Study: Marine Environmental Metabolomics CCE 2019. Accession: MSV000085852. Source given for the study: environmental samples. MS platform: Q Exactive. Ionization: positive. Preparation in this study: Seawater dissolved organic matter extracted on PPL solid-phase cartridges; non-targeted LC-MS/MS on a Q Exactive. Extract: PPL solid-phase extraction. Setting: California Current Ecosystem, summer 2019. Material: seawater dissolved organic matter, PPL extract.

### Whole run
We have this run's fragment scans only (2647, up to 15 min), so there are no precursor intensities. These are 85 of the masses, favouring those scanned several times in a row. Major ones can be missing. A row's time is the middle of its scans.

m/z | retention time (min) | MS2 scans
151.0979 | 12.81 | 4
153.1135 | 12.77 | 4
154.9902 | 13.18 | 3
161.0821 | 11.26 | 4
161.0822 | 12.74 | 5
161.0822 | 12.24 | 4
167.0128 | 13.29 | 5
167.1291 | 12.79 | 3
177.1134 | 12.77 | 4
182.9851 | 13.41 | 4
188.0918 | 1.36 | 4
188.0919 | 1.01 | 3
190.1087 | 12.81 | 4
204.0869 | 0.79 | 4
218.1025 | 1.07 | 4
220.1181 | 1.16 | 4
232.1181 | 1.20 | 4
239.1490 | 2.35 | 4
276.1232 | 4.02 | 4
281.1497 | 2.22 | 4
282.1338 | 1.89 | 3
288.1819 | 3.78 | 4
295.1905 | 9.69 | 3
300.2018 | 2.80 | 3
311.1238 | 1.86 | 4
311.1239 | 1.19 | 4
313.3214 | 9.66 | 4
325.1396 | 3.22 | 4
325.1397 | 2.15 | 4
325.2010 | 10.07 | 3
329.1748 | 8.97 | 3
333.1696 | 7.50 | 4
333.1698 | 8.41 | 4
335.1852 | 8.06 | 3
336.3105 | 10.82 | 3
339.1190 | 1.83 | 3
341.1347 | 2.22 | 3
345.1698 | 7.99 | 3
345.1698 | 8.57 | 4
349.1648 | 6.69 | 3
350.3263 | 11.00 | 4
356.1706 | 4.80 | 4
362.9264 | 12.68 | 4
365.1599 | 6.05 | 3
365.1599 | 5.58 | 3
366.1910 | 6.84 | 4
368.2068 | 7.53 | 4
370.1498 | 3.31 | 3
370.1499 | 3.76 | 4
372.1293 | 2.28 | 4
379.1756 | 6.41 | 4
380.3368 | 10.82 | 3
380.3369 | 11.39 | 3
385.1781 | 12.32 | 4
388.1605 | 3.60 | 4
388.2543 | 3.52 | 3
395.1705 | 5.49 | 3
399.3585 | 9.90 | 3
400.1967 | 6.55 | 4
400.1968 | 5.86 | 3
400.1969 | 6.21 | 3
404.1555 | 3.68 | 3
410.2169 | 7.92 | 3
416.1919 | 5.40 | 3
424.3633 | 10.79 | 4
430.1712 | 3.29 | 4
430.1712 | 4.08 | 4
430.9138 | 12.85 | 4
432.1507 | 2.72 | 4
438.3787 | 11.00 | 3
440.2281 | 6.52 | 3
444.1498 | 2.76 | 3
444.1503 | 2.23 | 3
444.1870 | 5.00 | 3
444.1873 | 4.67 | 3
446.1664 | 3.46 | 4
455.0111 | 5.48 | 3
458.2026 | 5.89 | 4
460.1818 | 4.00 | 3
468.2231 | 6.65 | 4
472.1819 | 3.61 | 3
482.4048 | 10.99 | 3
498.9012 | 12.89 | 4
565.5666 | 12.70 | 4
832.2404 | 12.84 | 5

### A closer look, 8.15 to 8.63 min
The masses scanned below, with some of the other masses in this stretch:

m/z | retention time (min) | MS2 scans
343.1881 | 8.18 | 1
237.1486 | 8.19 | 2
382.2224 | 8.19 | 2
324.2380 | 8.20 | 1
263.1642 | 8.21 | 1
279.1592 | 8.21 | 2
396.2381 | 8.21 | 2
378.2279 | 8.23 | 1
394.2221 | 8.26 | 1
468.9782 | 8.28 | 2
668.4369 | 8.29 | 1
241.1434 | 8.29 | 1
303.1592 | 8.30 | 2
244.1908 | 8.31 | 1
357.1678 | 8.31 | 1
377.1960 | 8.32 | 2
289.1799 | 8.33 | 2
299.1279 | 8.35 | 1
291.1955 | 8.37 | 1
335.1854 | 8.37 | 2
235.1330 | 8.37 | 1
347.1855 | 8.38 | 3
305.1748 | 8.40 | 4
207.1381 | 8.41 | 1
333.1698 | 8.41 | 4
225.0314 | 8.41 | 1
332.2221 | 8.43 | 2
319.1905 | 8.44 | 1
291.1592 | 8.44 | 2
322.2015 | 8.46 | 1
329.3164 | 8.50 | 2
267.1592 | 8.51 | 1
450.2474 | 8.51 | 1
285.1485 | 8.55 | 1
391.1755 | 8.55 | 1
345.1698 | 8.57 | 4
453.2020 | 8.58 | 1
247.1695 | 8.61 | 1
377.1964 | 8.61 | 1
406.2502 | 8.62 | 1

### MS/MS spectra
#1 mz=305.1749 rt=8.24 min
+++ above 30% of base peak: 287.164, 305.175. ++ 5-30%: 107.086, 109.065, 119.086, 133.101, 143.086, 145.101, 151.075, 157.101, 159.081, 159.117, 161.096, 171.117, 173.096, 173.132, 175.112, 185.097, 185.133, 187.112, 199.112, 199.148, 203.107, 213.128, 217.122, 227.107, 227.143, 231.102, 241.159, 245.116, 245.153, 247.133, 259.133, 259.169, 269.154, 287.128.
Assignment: The ion is C18H25O4+.
Fragment ions:
  107.086 = C8H11+
  109.065 = C7H9O+
  119.086 = C9H11+
  143.086 = C11H11+
  151.075 = C9H11O2+
  157.101 = C12H13+
  159.081 = C11H11O+
  159.117 = C12H15+
  161.096 = C11H13O+
  171.117 = C13H15+
  173.096 = C12H13O+
  173.132 = C13H17+
  175.112 = C12H15O+
  185.097 = C13H13O+
  185.133 = C14H17+
  187.112 = C13H15O+
  199.112 = C14H15O+
  199.148 = C15H19+
  203.107 = C13H15O2+
  213.128 = C15H17O+ loss of C3H8O3
  227.107 = C15H15O2+
  231.102 = C14H15O3+ loss of C4H10O
  241.159 = C17H21O+ loss of CH2O2 + H2O
  247.133 = C15H19O3+ loss of C3H6O
  259.133 = C16H19O3+ loss of C2H6O
  259.169 = C17H23O2+ loss of CH2O2
  269.154 = C18H21O2+ loss of 2 H2O
  287.164 = C18H23O3+ loss of H2O
  305.175 = C18H25O4+ (precursor)

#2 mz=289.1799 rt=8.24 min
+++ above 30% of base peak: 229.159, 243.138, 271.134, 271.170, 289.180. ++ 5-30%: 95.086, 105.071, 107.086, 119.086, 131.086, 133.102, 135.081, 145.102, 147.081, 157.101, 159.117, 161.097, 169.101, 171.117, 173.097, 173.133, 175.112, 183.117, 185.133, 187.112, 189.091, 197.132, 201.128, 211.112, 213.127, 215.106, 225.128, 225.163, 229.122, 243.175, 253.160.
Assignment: The ion is C18H25O3+.
Fragment ions:
  95.086 = C7H11+
  105.071 = C8H9+
  107.086 = C8H11+
  119.086 = C9H11+
  131.086 = C10H11+
  135.081 = C9H11O+
  147.081 = C10H11O+
  157.101 = C12H13+
  159.117 = C12H15+
  161.097 = C11H13O+
  171.117 = C13H15+
  173.097 = C12H13O+
  173.133 = C13H17+
  175.112 = C12H15O+
  183.117 = C14H15+
  185.133 = C14H17+
  187.112 = C13H15O+
  189.091 = C12H13O2+
  197.132 = C15H17+ loss of C3H8O3
  201.128 = C14H17O+ loss of C4H8O2
  211.112 = C15H15O+
  213.127 = C15H17O+ loss of C3H8O2
  225.128 = C16H17O+
  229.122 = C15H17O2+ loss of C3H8O
  229.159 = C16H21O+ loss of C2H4O2
  243.138 = C16H19O2+ loss of C2H6O
  243.175 = C17H23O+ loss of CH2O2
  253.160 = C18H21O+ loss of 2 H2O
  271.170 = C18H23O2+ loss of H2O
  289.180 = C18H25O3+ (precursor)

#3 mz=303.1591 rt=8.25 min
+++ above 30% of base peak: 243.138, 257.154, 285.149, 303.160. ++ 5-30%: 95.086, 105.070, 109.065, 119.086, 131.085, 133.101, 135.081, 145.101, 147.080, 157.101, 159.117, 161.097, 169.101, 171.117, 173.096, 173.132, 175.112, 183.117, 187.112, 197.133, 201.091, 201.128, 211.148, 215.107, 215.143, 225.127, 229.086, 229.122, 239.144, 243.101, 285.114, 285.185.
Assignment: The ion is C18H23O4+.
Fragment ions:
  95.086 = C7H11+
  105.070 = C8H9+
  109.065 = C7H9O+
  119.086 = C9H11+
  131.085 = C10H11+
  135.081 = C9H11O+
  147.080 = C10H11O+
  157.101 = C12H13+
  159.117 = C12H15+
  161.097 = C11H13O+
  169.101 = C13H13+
  171.117 = C13H15+
  173.096 = C12H13O+
  173.132 = C13H17+
  175.112 = C12H15O+
  183.117 = C14H15+
  187.112 = C13H15O+
  197.133 = C15H17+
  201.128 = C14H17O+
  211.148 = C16H19+ loss of C2H4O4
  215.107 = C14H15O2+ loss of C4H8O2
  229.086 = C14H13O3+ loss of C4H10O
  239.144 = C17H19O+ loss of CH2O2 + H2O
  243.138 = C16H19O2+ loss of C2H4O2
  285.149 = C18H21O3+ loss of H2O
  303.160 = C18H23O4+ (precursor)

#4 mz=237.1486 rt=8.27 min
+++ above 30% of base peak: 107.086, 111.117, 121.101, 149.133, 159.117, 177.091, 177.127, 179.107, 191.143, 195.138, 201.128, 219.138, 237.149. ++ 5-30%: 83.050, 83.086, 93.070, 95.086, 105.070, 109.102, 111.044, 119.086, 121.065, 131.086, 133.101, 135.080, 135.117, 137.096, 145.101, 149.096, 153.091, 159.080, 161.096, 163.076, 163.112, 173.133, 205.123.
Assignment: C14H21O3+; most likely C14H20O3 as [M+H]+. No structure assigned.
Fragment ions:
  83.050 = C5H7O+
  83.086 = C6H11+
  93.070 = C7H9+
  95.086 = C7H11+
  105.070 = C8H9+
  107.086 = C8H11+
  109.102 = C8H13+
  111.044 = C6H7O2+
  111.117 = C8H15+
  119.086 = C9H11+
  121.065 = C8H9O+
  121.101 = C9H13+
  131.086 = C10H11+
  135.080 = C9H11O+
  135.117 = C10H15+
  137.096 = C9H13O+
  149.096 = C10H13O+ loss of C4H8O2
  149.133 = C11H17+ loss of C3H4O3
  153.091 = C9H13O2+ loss of C5H8O
  159.080 = C11H11O+
  159.117 = C12H15+ loss of C2H6O3
  161.096 = C11H13O+ loss of C3H8O2
  163.076 = C10H11O2+ loss of C4H10O
  163.112 = C11H15O+ loss of C3H6O2
  173.133 = C13H17+ loss of CH2O2 + H2O
  177.091 = C11H13O2+ loss of C3H8O
  177.127 = C12H17O+ loss of C2H4O2
  179.107 = C11H15O2+ loss of C3H6O
  191.143 = C13H19O+ loss of CH2O2
  195.138 = C12H19O2+ loss of C2H2O
  201.128 = C14H17O+ loss of 2 H2O
  205.123 = C13H17O2+ loss of CH4O
  219.138 = C14H19O2+ loss of H2O
  237.149 = C14H21O3+ (precursor)
Chance of each structure for C14H20O3 [M+H]+:
  CC(=O)C=C(C)C12OOC(C=C1C)CC2(C)C: 18%
  foedanolide, CCCCC1C(=O)C(C)=C(C)C12CCC(=O)O2: 4%
  not listed: 78%

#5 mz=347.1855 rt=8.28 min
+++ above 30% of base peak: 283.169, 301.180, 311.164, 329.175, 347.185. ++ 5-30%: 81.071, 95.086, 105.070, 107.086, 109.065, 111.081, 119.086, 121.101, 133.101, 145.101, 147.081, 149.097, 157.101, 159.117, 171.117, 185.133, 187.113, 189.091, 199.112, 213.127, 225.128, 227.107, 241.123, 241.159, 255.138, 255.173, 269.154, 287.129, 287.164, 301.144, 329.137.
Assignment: The ion is C20H27O5+.
Fragment ions:
  81.071 = C6H9+
  95.086 = C7H11+
  105.070 = C8H9+
  107.086 = C8H11+
  109.065 = C7H9O+
  111.081 = C7H11O+
  119.086 = C9H11+
  121.101 = C9H13+
  147.081 = C10H11O+
  149.097 = C10H13O+
  157.101 = C12H13+
  159.117 = C12H15+
  171.117 = C13H15+
  185.133 = C14H17+
  187.113 = C13H15O+
  189.091 = C12H13O2+
  199.112 = C14H15O+
  225.128 = C16H17O+
  227.107 = C15H15O2+
  241.123 = C16H17O2+
  255.138 = C17H19O2+ loss of C3H8O3
  269.154 = C18H21O2+ loss of C2H6O3
  283.169 = C19H23O2+ loss of CH2O2 + H2O
  287.129 = C17H19O4+ loss of C3H8O
  287.164 = C18H23O3+ loss of C2H4O2
  301.144 = C18H21O4+ loss of C2H6O
  301.180 = C19H25O3+ loss of CH2O2
  311.164 = C20H23O3+ loss of 2 H2O
  329.175 = C20H25O4+ loss of H2O
  347.185 = C20H27O5+ (precursor)

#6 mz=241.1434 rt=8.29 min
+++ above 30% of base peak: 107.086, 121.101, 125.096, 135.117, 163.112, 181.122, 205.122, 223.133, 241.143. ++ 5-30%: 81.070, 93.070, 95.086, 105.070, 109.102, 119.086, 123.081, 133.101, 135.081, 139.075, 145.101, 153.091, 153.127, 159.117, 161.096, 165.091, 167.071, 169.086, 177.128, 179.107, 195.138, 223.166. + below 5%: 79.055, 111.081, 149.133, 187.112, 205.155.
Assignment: C13H21O4+; most likely C13H20O4 as [M+H]+. No structure assigned.
Fragment ions:
  79.055 = C6H7+
  81.070 = C6H9+
  93.070 = C7H9+
  95.086 = C7H11+
  105.070 = C8H9+
  107.086 = C8H11+
  109.102 = C8H13+
  111.081 = C7H11O+
  119.086 = C9H11+
  121.101 = C9H13+
  123.081 = C8H11O+
  125.096 = C8H13O+
  135.081 = C9H11O+
  135.117 = C10H15+
  139.075 = C8H11O2+
  149.133 = C11H17+ loss of C2H4O4
  153.091 = C9H13O2+ loss of C4H8O2
  153.127 = C10H17O+ loss of C3H4O3
  159.117 = C12H15+
  161.096 = C11H13O+
  163.112 = C11H15O+ loss of C2H6O3
  165.091 = C10H13O2+ loss of C3H8O2
  167.071 = C9H11O3+ loss of C4H10O
  169.086 = C9H13O3+ loss of C4H8O
  177.128 = C12H17O+ loss of CH2O2 + H2O
  179.107 = C11H15O2+ loss of C2H6O2
  181.122 = C11H17O2+ loss of C2H4O2
  187.112 = C13H15O+ loss of 3 H2O
  195.138 = C12H19O2+ loss of CH2O2
  205.122 = C13H17O2+ loss of 2 H2O
  223.133 = C13H19O3+ loss of H2O
  241.143 = C13H21O4+ (precursor)

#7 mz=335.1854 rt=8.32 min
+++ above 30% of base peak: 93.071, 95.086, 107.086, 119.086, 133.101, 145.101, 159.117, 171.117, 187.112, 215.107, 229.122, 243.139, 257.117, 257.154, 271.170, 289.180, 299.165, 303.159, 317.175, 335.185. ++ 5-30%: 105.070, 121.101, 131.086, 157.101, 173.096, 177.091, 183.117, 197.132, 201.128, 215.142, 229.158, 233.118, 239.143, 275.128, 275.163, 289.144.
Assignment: The ion is C19H27O5+.
Fragment ions:
  93.071 = C7H9+
  95.086 = C7H11+
  105.070 = C8H9+
  107.086 = C8H11+
  119.086 = C9H11+
  121.101 = C9H13+
  131.086 = C10H11+
  157.101 = C12H13+
  159.117 = C12H15+
  171.117 = C13H15+
  173.096 = C12H13O+
  177.091 = C11H13O2+
  183.117 = C14H15+
  187.112 = C13H15O+
  197.132 = C15H17+
  201.128 = C14H17O+
  215.107 = C14H15O2+
  229.122 = C15H17O2+
  233.118 = C14H17O3+
  239.143 = C17H19O+
  243.139 = C16H19O2+ loss of C3H8O3
  257.117 = C16H17O3+
  257.154 = C17H21O2+ loss of C2H6O3
  271.170 = C18H23O2+ loss of CH2O2 + H2O
  275.128 = C16H19O4+ loss of C3H8O
  289.144 = C17H21O4+ loss of C2H6O
  299.165 = C19H23O3+ loss of 2 H2O
  303.159 = C18H23O4+ loss of CH4O
  317.175 = C19H25O4+ loss of H2O
  335.185 = C19H27O5+ (precursor)

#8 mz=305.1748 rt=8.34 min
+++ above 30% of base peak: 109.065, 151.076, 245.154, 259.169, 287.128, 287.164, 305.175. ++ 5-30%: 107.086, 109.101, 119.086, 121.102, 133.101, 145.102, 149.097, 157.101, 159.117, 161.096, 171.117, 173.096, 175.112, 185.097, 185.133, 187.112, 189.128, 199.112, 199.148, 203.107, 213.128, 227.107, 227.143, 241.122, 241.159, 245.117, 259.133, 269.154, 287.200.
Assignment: The ion is C18H25O4+.
Fragment ions:
  107.086 = C8H11+
  109.065 = C7H9O+
  109.101 = C8H13+
  119.086 = C9H11+
  121.102 = C9H13+
  149.097 = C10H13O+
  151.076 = C9H11O2+
  157.101 = C12H13+
  159.117 = C12H15+
  161.096 = C11H13O+
  171.117 = C13H15+
  173.096 = C12H13O+
  175.112 = C12H15O+
  185.097 = C13H13O+
  185.133 = C14H17+
  187.112 = C13H15O+
  189.128 = C13H17O+
  199.112 = C14H15O+
  199.148 = C15H19+
  203.107 = C13H15O2+
  213.128 = C15H17O+ loss of C3H8O3
  227.107 = C15H15O2+
  227.143 = C16H19O+ loss of C2H6O3
  241.159 = C17H21O+ loss of CH2O2 + H2O
  245.154 = C16H21O2+ loss of C2H4O2
  259.133 = C16H19O3+ loss of C2H6O
  269.154 = C18H21O2+ loss of 2 H2O
  287.164 = C18H23O3+ loss of H2O
  305.175 = C18H25O4+ (precursor)

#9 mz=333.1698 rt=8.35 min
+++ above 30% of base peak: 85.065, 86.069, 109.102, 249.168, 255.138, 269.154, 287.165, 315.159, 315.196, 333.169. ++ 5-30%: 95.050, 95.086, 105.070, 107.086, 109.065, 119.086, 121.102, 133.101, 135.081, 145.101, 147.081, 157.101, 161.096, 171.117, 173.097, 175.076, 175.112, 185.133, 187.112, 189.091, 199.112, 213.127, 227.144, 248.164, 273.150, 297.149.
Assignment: The ion is C19H25O5+.
Fragment ions:
  85.065 = C5H9O+
  95.050 = C6H7O+
  95.086 = C7H11+
  105.070 = C8H9+
  107.086 = C8H11+
  109.065 = C7H9O+
  109.102 = C8H13+
  119.086 = C9H11+
  121.102 = C9H13+
  135.081 = C9H11O+
  147.081 = C10H11O+
  157.101 = C12H13+
  161.096 = C11H13O+
  171.117 = C13H15+
  173.097 = C12H13O+
  175.076 = C11H11O2+
  175.112 = C12H15O+
  185.133 = C14H17+
  187.112 = C13H15O+
  189.091 = C12H13O2+
  199.112 = C14H15O+
  213.127 = C15H17O+
  227.144 = C16H19O+
  269.154 = C18H21O2+ loss of CH2O2 + H2O
  273.150 = C17H21O3+ loss of C2H4O2
  287.165 = C18H23O3+ loss of CH2O2
  297.149 = C19H21O3+ loss of 2 H2O
  315.159 = C19H23O4+ loss of H2O
  333.169 = C19H25O5+ (precursor)

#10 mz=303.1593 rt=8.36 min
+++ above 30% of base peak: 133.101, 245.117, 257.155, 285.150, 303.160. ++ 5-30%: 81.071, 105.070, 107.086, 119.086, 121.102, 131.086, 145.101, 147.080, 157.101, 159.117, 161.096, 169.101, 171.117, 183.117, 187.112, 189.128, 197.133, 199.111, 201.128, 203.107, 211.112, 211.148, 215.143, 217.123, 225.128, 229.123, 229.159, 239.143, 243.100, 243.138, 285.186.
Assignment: The ion is C18H23O4+.
Fragment ions:
  81.071 = C6H9+
  105.070 = C8H9+
  107.086 = C8H11+
  119.086 = C9H11+
  121.102 = C9H13+
  131.086 = C10H11+
  147.080 = C10H11O+
  159.117 = C12H15+
  161.096 = C11H13O+
  169.101 = C13H13+
  171.117 = C13H15+
  183.117 = C14H15+
  187.112 = C13H15O+
  189.128 = C13H17O+
  197.133 = C15H17+
  201.128 = C14H17O+
  203.107 = C13H15O2+
  211.112 = C15H15O+ loss of C3H8O3
  215.143 = C15H19O+ loss of C3H4O3
  217.123 = C14H17O2+ loss of C4H6O2
  225.128 = C16H17O+ loss of C2H6O3
  229.123 = C15H17O2+ loss of C3H6O2
  229.159 = C16H21O+ loss of C2H2O3
  239.143 = C17H19O+ loss of CH2O2 + H2O
  243.138 = C16H19O2+ loss of C2H4O2
  245.117 = C15H17O3+ loss of C3H6O
  257.155 = C17H21O2+ loss of CH2O2
  285.150 = C18H21O3+ loss of H2O
  303.160 = C18H23O4+ (precursor)

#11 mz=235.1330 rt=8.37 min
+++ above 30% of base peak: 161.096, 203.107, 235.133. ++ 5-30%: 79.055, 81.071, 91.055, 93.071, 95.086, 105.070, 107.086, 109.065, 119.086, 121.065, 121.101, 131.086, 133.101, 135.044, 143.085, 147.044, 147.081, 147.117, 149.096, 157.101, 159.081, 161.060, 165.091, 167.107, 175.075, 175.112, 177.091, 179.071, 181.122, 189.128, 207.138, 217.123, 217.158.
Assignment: The ion is C14H19O3+.
Fragment ions:
  79.055 = C6H7+
  81.071 = C6H9+
  91.055 = C7H7+
  93.071 = C7H9+
  95.086 = C7H11+
  105.070 = C8H9+
  107.086 = C8H11+
  109.065 = C7H9O+
  119.086 = C9H11+
  121.065 = C8H9O+
  121.101 = C9H13+
  131.086 = C10H11+
  135.044 = C8H7O2+
  143.085 = C11H11+ loss of C3H8O3
  147.044 = C9H7O2+ loss of C5H12O
  147.081 = C10H11O+ loss of C4H8O2
  147.117 = C11H15+ loss of C3H4O3
  149.096 = C10H13O+ loss of C4H6O2
  157.101 = C12H13+ loss of C2H6O3
  159.081 = C11H11O+ loss of C3H8O2
  161.060 = C10H9O2+ loss of C4H10O
  161.096 = C11H13O+ loss of C3H6O2
  165.091 = C10H13O2+ loss of C4H6O
  167.107 = C10H15O2+ loss of C4H4O
  175.075 = C11H11O2+ loss of C3H8O
  175.112 = C12H15O+ loss of C2H4O2
  177.091 = C11H13O2+ loss of C3H6O
  179.071 = C10H11O3+ loss of C4H8
  181.122 = C11H17O2+ loss of C3H2O
  189.128 = C13H17O+ loss of CH2O2
  203.107 = C13H15O2+ loss of CH4O
  207.138 = C13H19O2+ loss of CO
  217.123 = C14H17O2+ loss of H2O
  235.133 = C14H19O3+ (precursor)

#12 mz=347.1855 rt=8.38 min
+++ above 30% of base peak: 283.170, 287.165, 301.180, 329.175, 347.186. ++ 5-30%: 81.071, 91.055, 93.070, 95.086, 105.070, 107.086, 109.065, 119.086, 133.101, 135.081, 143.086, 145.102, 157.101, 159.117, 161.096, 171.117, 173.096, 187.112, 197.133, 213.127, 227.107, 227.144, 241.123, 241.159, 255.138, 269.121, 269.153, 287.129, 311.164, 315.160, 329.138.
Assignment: The ion is C20H27O5+.
Fragment ions:
  81.071 = C6H9+
  91.055 = C7H7+
  93.070 = C7H9+
  95.086 = C7H11+
  105.070 = C8H9+
  107.086 = C8H11+
  109.065 = C7H9O+
  119.086 = C9H11+
  135.081 = C9H11O+
  143.086 = C11H11+
  157.101 = C12H13+
  159.117 = C12H15+
  161.096 = C11H13O+
  171.117 = C13H15+
  173.096 = C12H13O+
  187.112 = C13H15O+
  197.133 = C15H17+
  227.107 = C15H15O2+
  227.144 = C16H19O+
  241.123 = C16H17O2+
  241.159 = C17H21O+
  283.170 = C19H23O2+ loss of CH2O2 + H2O
  287.129 = C17H19O4+ loss of C3H8O
  287.165 = C18H23O3+ loss of C2H4O2
  301.180 = C19H25O3+ loss of CH2O2
  311.164 = C20H23O3+ loss of 2 H2O
  315.160 = C19H23O4+ loss of CH4O
  329.175 = C20H25O4+ loss of H2O
  347.186 = C20H27O5+ (precursor)

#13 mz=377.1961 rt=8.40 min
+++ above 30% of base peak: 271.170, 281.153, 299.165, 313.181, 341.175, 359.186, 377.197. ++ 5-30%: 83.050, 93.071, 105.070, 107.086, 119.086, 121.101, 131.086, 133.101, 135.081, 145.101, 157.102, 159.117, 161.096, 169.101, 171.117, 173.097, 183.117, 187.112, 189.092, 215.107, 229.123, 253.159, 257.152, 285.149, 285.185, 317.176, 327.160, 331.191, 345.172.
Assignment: C21H29O6+; most likely C21H28O6 as [M+H]+. No structure assigned. Likely class: Prenol lipids.
Fragment ions:
  83.050 = C5H7O+
  93.071 = C7H9+
  105.070 = C8H9+
  107.086 = C8H11+
  119.086 = C9H11+
  121.101 = C9H13+
  131.086 = C10H11+
  135.081 = C9H11O+
  157.102 = C12H13+
  159.117 = C12H15+
  161.096 = C11H13O+
  169.101 = C13H13+
  171.117 = C13H15+
  173.097 = C12H13O+
  183.117 = C14H15+
  187.112 = C13H15O+
  189.092 = C12H13O2+
  215.107 = C14H15O2+
  229.123 = C15H17O2+
  253.159 = C18H21O+
  271.170 = C18H23O2+
  285.149 = C18H21O3+ loss of C3H8O3
  285.185 = C19H25O2+ loss of C2H4O4
  299.165 = C19H23O3+ loss of C2H6O3
  313.181 = C20H25O3+ loss of CH2O2 + H2O
  317.176 = C19H25O4+ loss of C2H4O2
  327.160 = C20H23O4+
  331.191 = C20H27O4+ loss of CH2O2
  341.175 = C21H25O4+ loss of 2 H2O
  345.172 = C20H25O5+ loss of CH4O
  359.186 = C21H27O5+ loss of H2O
  377.197 = C21H29O6+ (precursor)

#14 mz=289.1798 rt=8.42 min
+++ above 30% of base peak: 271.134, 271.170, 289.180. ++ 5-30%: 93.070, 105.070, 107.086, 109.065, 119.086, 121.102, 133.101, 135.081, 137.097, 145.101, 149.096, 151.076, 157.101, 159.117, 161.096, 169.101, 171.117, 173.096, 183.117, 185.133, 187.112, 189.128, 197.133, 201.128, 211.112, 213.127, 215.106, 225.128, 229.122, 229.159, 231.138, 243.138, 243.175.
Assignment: The ion is C18H25O3+.
Fragment ions:
  93.070 = C7H9+
  105.070 = C8H9+
  107.086 = C8H11+
  109.065 = C7H9O+
  119.086 = C9H11+
  121.102 = C9H13+
  135.081 = C9H11O+
  137.097 = C9H13O+
  149.096 = C10H13O+
  151.076 = C9H11O2+
  157.101 = C12H13+
  159.117 = C12H15+
  161.096 = C11H13O+
  169.101 = C13H13+
  171.117 = C13H15+
  173.096 = C12H13O+
  183.117 = C14H15+
  185.133 = C14H17+
  187.112 = C13H15O+
  189.128 = C13H17O+
  197.133 = C15H17+ loss of C3H8O3
  201.128 = C14H17O+ loss of C4H8O2
  211.112 = C15H15O+
  213.127 = C15H17O+ loss of C3H8O2
  225.128 = C16H17O+
  229.159 = C16H21O+ loss of C2H4O2
  231.138 = C15H19O2+ loss of C3H6O
  243.138 = C16H19O2+ loss of C2H6O
  243.175 = C17H23O+ loss of CH2O2
  271.170 = C18H23O2+ loss of H2O
  289.180 = C18H25O3+ (precursor)

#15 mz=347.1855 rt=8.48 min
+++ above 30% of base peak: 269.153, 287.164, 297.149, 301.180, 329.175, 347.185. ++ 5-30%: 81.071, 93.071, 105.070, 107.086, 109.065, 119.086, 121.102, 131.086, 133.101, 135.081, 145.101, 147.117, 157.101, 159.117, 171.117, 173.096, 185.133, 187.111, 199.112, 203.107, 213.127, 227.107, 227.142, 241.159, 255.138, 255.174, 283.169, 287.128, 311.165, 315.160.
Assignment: The ion is C20H27O5+.
Fragment ions:
  81.071 = C6H9+
  93.071 = C7H9+
  105.070 = C8H9+
  107.086 = C8H11+
  109.065 = C7H9O+
  119.086 = C9H11+
  121.102 = C9H13+
  131.086 = C10H11+
  135.081 = C9H11O+
  147.117 = C11H15+
  157.101 = C12H13+
  159.117 = C12H15+
  171.117 = C13H15+
  173.096 = C12H13O+
  185.133 = C14H17+
  199.112 = C14H15O+
  203.107 = C13H15O2+
  227.107 = C15H15O2+
  241.159 = C17H21O+
  283.169 = C19H23O2+ loss of CH2O2 + H2O
  287.128 = C17H19O4+ loss of C3H8O
  287.164 = C18H23O3+ loss of C2H4O2
  297.149 = C19H21O3+
  301.180 = C19H25O3+ loss of CH2O2
  311.165 = C20H23O3+ loss of 2 H2O
  315.160 = C19H23O4+ loss of CH4O
  329.175 = C20H25O4+ loss of H2O
  347.185 = C20H27O5+ (precursor)

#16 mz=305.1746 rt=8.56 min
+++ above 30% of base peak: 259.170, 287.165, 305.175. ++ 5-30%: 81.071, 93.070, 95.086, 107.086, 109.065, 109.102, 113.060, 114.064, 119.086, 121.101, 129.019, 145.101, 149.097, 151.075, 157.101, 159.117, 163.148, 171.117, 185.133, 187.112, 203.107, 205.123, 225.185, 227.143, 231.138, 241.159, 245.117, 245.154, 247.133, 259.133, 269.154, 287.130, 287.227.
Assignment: The ion is C18H25O4+.
Fragment ions:
  81.071 = C6H9+
  93.070 = C7H9+
  95.086 = C7H11+
  107.086 = C8H11+
  109.065 = C7H9O+
  109.102 = C8H13+
  113.060 = C6H9O2+
  119.086 = C9H11+
  121.101 = C9H13+
  129.019 = C5H5O4+
  149.097 = C10H13O+
  151.075 = C9H11O2+
  157.101 = C12H13+
  159.117 = C12H15+
  163.148 = C12H19+
  171.117 = C13H15+
  185.133 = C14H17+
  187.112 = C13H15O+
  203.107 = C13H15O2+
  205.123 = C13H17O2+
  241.159 = C17H21O+ loss of CH2O2 + H2O
  245.154 = C16H21O2+ loss of C2H4O2
  259.133 = C16H19O3+ loss of C2H6O
  259.170 = C17H23O2+ loss of CH2O2
  269.154 = C18H21O2+ loss of 2 H2O
  287.165 = C18H23O3+ loss of H2O
  305.175 = C18H25O4+ (precursor)
Chance of each structure for C18H24O4 [M+H]+:
  C=C1CCC(C2CC(=O)OC2=O)C(=O)CCC2C1CC2(C)C: 20%
  not listed: 80%

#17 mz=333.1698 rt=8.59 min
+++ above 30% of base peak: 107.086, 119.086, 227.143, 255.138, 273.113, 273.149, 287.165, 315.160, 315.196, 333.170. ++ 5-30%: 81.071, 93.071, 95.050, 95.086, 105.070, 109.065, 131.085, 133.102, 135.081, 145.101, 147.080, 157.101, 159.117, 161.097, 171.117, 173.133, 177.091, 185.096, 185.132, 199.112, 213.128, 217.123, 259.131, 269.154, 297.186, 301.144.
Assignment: The ion is C19H25O5+.
Fragment ions:
  81.071 = C6H9+
  93.071 = C7H9+
  95.050 = C6H7O+
  95.086 = C7H11+
  105.070 = C8H9+
  107.086 = C8H11+
  109.065 = C7H9O+
  119.086 = C9H11+
  131.085 = C10H11+
  135.081 = C9H11O+
  147.080 = C10H11O+
  157.101 = C12H13+
  159.117 = C12H15+
  161.097 = C11H13O+
  171.117 = C13H15+
  173.133 = C13H17+
  177.091 = C11H13O2+
  185.096 = C13H13O+
  185.132 = C14H17+
  199.112 = C14H15O+
  213.128 = C15H17O+
  217.123 = C14H17O2+
  227.143 = C16H19O+
  255.138 = C17H19O2+ loss of C2H6O3
  269.154 = C18H21O2+ loss of CH2O2 + H2O
  273.113 = C16H17O4+ loss of C3H8O
  273.149 = C17H21O3+ loss of C2H4O2
  287.165 = C18H23O3+ loss of CH2O2
  301.144 = C18H21O4+ loss of CH4O
  315.160 = C19H23O4+ loss of H2O
  333.170 = C19H25O5+ (precursor)

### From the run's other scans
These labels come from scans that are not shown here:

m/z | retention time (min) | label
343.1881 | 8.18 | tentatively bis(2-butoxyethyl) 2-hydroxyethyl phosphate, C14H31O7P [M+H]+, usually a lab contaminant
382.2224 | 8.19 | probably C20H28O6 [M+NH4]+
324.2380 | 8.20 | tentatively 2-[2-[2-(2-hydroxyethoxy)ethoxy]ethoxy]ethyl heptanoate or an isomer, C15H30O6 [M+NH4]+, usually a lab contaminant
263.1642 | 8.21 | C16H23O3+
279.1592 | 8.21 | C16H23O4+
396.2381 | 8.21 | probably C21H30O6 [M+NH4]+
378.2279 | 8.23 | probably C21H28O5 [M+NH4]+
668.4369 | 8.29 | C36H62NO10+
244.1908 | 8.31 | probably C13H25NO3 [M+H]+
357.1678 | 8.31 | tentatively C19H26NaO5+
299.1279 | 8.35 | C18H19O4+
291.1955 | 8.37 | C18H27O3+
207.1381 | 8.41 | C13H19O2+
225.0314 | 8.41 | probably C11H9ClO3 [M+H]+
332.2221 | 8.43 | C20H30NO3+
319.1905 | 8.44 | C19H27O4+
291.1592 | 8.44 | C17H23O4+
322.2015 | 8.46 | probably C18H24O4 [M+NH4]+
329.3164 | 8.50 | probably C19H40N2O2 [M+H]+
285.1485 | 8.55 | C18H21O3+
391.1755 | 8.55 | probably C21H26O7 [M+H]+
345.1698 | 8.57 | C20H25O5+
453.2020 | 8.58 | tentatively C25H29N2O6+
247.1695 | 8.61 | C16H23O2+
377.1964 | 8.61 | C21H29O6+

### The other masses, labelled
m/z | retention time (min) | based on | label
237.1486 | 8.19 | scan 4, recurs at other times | probably C14H20O3 [M+H]+ (perhaps background, or a peak's tail)
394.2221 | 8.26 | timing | probably [M+NH4]+ of the molecule that gives 377.1960 (C21H28O6)
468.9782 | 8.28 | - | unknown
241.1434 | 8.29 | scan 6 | probably C13H20O4 [M+H]+
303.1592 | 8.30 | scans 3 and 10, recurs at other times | C18H23O4+ (perhaps background, or a peak's tail)
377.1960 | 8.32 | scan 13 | probably C21H28O6 [M+H]+
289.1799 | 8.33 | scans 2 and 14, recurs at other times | C18H25O3+ (perhaps background, or a peak's tail)
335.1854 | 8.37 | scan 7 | C19H27O5+
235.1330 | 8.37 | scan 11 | C14H19O3+
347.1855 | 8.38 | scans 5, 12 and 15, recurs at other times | C20H27O5+ (perhaps background, or a peak's tail)
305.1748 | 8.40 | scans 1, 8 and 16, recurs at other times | C18H25O4+ (perhaps background, or a peak's tail)
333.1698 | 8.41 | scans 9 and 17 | C19H25O5+
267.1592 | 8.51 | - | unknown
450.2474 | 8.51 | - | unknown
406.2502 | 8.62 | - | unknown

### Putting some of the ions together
- At 8.32 min, 2 masses probably come from one molecule, C21H28O6: 377.1960 [M+H]+ and 394.2221 [M+NH4]+.